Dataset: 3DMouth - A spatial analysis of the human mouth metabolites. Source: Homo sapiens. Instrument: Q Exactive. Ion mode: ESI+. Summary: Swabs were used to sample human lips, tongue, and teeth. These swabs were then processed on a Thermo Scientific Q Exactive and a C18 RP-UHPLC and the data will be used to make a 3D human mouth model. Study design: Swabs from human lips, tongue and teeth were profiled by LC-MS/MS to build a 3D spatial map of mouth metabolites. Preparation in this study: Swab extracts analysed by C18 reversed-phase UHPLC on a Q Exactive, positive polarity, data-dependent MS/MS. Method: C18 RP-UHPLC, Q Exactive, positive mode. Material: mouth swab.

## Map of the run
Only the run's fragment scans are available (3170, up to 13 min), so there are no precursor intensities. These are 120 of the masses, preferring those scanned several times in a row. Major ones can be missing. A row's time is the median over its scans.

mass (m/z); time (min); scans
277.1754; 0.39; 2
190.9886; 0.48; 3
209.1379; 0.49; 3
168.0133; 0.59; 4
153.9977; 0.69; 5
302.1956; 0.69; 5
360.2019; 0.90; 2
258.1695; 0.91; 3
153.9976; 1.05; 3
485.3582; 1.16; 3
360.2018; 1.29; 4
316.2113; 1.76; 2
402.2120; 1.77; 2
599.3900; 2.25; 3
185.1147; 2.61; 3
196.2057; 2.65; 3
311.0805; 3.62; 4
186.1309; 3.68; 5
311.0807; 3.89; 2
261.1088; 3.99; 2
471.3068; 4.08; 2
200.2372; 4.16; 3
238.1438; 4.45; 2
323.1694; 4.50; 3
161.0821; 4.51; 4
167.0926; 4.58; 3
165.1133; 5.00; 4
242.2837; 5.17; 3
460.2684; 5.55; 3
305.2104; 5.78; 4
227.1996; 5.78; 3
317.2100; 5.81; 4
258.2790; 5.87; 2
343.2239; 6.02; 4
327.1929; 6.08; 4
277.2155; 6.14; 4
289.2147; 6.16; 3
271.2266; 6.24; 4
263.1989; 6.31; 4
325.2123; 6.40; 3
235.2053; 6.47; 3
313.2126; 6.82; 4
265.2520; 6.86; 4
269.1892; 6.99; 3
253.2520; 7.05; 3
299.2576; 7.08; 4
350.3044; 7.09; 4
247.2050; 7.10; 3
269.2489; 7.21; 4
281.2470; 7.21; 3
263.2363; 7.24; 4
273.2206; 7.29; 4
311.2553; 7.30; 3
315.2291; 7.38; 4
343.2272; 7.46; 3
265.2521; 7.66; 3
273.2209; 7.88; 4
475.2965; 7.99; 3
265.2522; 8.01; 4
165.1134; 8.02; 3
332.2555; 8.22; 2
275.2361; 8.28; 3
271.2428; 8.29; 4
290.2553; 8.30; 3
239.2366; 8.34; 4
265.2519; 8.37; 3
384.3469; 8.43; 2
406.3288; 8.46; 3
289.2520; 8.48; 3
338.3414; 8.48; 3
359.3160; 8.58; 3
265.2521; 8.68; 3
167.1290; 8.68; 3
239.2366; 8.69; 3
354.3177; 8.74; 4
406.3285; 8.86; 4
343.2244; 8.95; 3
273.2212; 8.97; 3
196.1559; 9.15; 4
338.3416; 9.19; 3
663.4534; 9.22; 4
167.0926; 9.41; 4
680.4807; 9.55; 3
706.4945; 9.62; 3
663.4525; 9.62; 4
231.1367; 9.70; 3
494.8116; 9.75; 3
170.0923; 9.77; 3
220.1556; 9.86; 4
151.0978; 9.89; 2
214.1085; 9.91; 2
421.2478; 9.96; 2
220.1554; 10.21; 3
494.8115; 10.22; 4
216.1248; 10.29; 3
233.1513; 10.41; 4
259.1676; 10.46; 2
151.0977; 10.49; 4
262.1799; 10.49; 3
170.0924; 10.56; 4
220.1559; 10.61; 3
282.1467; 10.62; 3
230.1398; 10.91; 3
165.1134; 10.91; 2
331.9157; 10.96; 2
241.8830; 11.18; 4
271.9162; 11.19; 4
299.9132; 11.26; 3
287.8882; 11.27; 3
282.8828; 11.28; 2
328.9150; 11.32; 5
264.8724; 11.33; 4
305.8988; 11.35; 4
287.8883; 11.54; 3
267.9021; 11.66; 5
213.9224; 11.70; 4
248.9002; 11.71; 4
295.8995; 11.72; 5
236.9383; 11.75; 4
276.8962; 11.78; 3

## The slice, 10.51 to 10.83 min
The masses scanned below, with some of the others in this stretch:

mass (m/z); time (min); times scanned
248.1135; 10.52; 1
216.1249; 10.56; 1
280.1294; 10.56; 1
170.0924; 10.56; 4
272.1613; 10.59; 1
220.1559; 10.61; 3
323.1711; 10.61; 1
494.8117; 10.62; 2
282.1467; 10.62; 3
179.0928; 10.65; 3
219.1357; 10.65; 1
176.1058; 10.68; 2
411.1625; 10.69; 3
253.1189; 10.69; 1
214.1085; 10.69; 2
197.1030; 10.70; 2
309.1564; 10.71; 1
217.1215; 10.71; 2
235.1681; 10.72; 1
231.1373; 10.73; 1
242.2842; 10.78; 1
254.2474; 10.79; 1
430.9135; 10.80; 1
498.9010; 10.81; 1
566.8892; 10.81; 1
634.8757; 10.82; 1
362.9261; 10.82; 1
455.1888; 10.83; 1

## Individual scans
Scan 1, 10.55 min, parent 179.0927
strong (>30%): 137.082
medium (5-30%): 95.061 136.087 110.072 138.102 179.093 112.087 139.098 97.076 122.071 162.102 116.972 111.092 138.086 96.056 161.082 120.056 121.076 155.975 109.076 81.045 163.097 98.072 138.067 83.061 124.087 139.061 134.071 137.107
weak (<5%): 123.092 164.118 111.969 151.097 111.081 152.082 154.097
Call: Ion C8H11N4O+, likely [M+H]+ of C8H10N4O; structure open. Confidence 0.83.
Peak assignments:
  m/z 81.045 C4H5N2+ (loss of C4H6N2O)
  m/z 83.061 C4H7N2+ (loss of C4H4N2O)
  m/z 95.061 C5H7N2+ (loss of C3H4N2O)
  m/z 96.056 C4H6N3+ (loss of C4H5NO)
  m/z 97.076 C5H9N2+ (loss of C3H2N2O)
  m/z 98.072 C4H8N3+ (loss of C4H3NO)
  m/z 109.076 C6H9N2+ (loss of C2H2N2O)
  m/z 110.072 C5H8N3+ (loss of C3H3NO)
  m/z 111.092 C6H11N2+ (loss of C2N2O)
  m/z 112.087 C5H10N3+ (loss of C3HNO)
  m/z 120.056 C6H6N3+ (loss of C2H5NO)
  m/z 121.076 C7H9N2+ (loss of CH2N2O)
  m/z 122.071 C6H8N3+ (loss of C2H3NO)
  m/z 123.092 C7H11N2+ (loss of CN2O)
  m/z 124.087 C6H10N3+ (loss of C2HNO)
  m/z 134.071 C7H8N3+ (loss of CH3NO)
  m/z 136.087 C7H10N3+ (loss of HNCO)
  m/z 137.082 C6H9N4+ (loss of C2H2O)
  m/z 138.067 C6H8N3O+ (loss of C2H3N)
  m/z 139.061 C5H7N4O+ (loss of C3H4)
  m/z 161.082 C8H9N4+ (loss of H2O)
  m/z 179.093 precursor

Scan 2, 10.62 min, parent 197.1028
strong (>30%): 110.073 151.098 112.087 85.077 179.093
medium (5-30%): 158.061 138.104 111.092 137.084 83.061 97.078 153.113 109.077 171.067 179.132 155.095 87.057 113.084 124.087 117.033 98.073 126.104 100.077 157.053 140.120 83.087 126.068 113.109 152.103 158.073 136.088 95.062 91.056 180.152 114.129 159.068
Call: Ion C8H13N4O2+, likely [M+H]+ of C8H12N4O2; structure open. Confidence 0.82.
Peak assignments:
  m/z 83.061 C4H7N2+ (loss of C4H6N2O2)
  m/z 109.077 C6H9N2+ (loss of C2H4N2O2)
  m/z 111.092 C6H11N2+ (loss of C2H2N2O2)
  m/z 112.087 C5H10N3+ (loss of C3H3NO2)
  m/z 124.087 C6H10N3+ (loss of C2H3NO2)
  m/z 126.104 C6H12N3+ (loss of C2HNO2)
  m/z 136.088 C7H10N3+ (loss of CH3NO2)
  m/z 151.098 C7H11N4+ (loss of CH2O2)
  m/z 153.113 C7H13N4+ (loss of CO2)
  m/z 179.093 C8H11N4O+ (loss of H2O)
Candidates for C8H12N4O2 [M+H]+, with the chance of each:
  2-acetamido-3-(1H-imidazol-5-yl)propanamide, CC(=O)NC(Cc1cnc[nH]1)C(N)=O, p=0.09
  N-acetyl-2-amino-3-(1H-imidazol-5-yl)propanamide, CC(=O)NC(=O)C(N)Cc1cnc[nH]1, p=0.06
  CC(=N)NC(Cc1cnc[nH]1)C(=O)O (in silico), p=0.03
  something else, p=0.82

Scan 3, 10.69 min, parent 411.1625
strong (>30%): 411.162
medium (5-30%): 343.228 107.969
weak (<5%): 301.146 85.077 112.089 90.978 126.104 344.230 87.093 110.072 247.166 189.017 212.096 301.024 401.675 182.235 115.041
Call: Best ion formula, uncertain: C18H28NaO9+. This ion alone may not settle the call.

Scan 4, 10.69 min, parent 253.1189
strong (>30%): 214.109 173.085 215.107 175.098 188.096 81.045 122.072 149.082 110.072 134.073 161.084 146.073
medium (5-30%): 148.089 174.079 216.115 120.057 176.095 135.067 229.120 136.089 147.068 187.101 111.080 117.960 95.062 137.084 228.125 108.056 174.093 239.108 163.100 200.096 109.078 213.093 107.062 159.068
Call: Neutral losses: C6H10O4 to 107.062. By mass alone: 122.072 C6H8N3+, 110.072 C5H8N3+, 108.056 C5H6N3+, 81.045 C4H5N2+. Often a marker: 110.072 (histidine immonium); isomers are possible.

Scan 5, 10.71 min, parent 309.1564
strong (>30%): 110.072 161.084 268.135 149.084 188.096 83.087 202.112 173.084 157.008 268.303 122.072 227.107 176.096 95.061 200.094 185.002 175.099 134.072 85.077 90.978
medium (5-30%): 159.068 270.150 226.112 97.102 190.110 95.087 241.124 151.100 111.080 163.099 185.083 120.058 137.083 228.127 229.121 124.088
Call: Neutral losses: C6H10O4 to 163.099. By mass alone: 137.083 C6H9N4+, 110.072 C5H8N3+, 97.102 C7H13+, 95.061 C5H7N2+, 85.077 C4H9N2+. Often a marker: 110.072 (histidine immonium); isomers are possible.

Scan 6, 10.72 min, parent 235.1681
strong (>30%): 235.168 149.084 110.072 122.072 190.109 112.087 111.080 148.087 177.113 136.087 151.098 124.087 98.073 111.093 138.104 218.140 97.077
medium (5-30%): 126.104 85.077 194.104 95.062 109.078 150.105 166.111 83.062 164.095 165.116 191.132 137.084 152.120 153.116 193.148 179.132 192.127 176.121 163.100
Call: By mass alone: 148.087 C8H10N3+, 136.087 C7H10N3+, 124.087 C6H10N3+, 122.072 C6H8N3+, 112.087 C5H10N3+, 110.072 C5H8N3+. Often a marker: 110.072 (histidine immonium); isomers are possible.

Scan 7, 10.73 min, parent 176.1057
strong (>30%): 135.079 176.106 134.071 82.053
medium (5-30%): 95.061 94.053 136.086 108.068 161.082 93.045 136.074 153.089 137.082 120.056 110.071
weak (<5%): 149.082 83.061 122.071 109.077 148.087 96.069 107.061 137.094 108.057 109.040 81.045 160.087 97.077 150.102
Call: By mass alone: 134.071 C7H8N3+, 120.056 C6H6N3+, 110.071 C5H8N3+.

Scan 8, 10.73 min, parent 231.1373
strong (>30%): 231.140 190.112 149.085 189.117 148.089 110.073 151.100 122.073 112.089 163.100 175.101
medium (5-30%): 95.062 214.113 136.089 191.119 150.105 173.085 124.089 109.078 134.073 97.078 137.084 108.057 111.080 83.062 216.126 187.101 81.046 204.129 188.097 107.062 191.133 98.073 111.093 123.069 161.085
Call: Neutral losses: HCN to 204.129.

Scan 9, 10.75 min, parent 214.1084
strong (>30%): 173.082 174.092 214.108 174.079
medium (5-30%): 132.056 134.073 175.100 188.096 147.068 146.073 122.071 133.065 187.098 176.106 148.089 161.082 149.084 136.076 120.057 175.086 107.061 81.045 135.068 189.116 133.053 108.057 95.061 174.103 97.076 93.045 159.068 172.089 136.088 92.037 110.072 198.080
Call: Ion formula C11H12N5+; adduct and structure open. This scan alone may not settle the call.

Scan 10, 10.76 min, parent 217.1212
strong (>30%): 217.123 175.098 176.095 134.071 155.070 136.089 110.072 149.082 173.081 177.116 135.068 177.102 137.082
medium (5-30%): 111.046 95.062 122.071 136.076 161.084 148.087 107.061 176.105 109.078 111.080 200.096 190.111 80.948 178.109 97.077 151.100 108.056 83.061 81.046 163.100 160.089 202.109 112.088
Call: Neutral losses: NH3 to 200.096, HCN to 190.111. By mass alone: 148.087 C8H10N3+, 134.071 C7H8N3+, 122.071 C6H8N3+, 110.072 C5H8N3+, 108.056 C5H6N3+, 97.077 C5H9N2+, 83.061 C4H7N2+. Often a marker: 110.072 (histidine immonium); isomers are possible.

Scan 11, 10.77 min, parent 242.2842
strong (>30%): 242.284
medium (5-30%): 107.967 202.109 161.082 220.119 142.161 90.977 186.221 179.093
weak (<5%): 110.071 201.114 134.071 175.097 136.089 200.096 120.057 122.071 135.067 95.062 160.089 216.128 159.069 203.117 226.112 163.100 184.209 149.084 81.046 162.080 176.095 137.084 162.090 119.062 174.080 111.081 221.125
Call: Best ion formula, uncertain: C16H36N+.

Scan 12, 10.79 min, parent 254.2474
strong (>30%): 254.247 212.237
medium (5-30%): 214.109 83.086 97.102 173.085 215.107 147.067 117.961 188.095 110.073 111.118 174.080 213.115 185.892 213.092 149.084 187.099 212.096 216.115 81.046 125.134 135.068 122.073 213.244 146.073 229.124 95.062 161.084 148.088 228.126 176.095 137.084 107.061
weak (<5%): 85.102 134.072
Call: Best ion formula, uncertain: C16H32NO+.

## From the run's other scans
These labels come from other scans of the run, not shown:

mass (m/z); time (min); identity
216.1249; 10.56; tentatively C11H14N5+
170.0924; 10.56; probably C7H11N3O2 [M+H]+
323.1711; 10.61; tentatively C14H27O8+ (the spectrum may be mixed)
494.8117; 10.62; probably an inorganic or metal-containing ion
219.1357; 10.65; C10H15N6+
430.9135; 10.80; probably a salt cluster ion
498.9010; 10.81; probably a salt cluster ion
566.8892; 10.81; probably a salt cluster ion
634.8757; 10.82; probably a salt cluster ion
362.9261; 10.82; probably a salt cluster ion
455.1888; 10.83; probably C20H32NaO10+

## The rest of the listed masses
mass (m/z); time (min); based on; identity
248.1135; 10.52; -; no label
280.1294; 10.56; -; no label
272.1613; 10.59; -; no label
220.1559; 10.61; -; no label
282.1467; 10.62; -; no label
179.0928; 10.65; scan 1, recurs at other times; probably C8H10N4O [M+H]+ (perhaps background, or a peak's tail)
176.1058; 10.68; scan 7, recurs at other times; no label (perhaps background, or a peak's tail)
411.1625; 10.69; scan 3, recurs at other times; tentatively C18H28NaO9+ (perhaps background, or a peak's tail)
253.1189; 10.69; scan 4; no label
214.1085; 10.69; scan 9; probably C11H12N5+
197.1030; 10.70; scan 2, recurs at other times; probably C8H12N4O2 [M+H]+ (perhaps background, or a peak's tail)
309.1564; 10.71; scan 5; no label
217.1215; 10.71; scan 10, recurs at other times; no label (perhaps background, or a peak's tail)
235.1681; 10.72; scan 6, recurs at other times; no label (perhaps background, or a peak's tail)
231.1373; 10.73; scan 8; no label
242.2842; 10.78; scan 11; tentatively C16H36N+
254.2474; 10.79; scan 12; tentatively C16H32NO+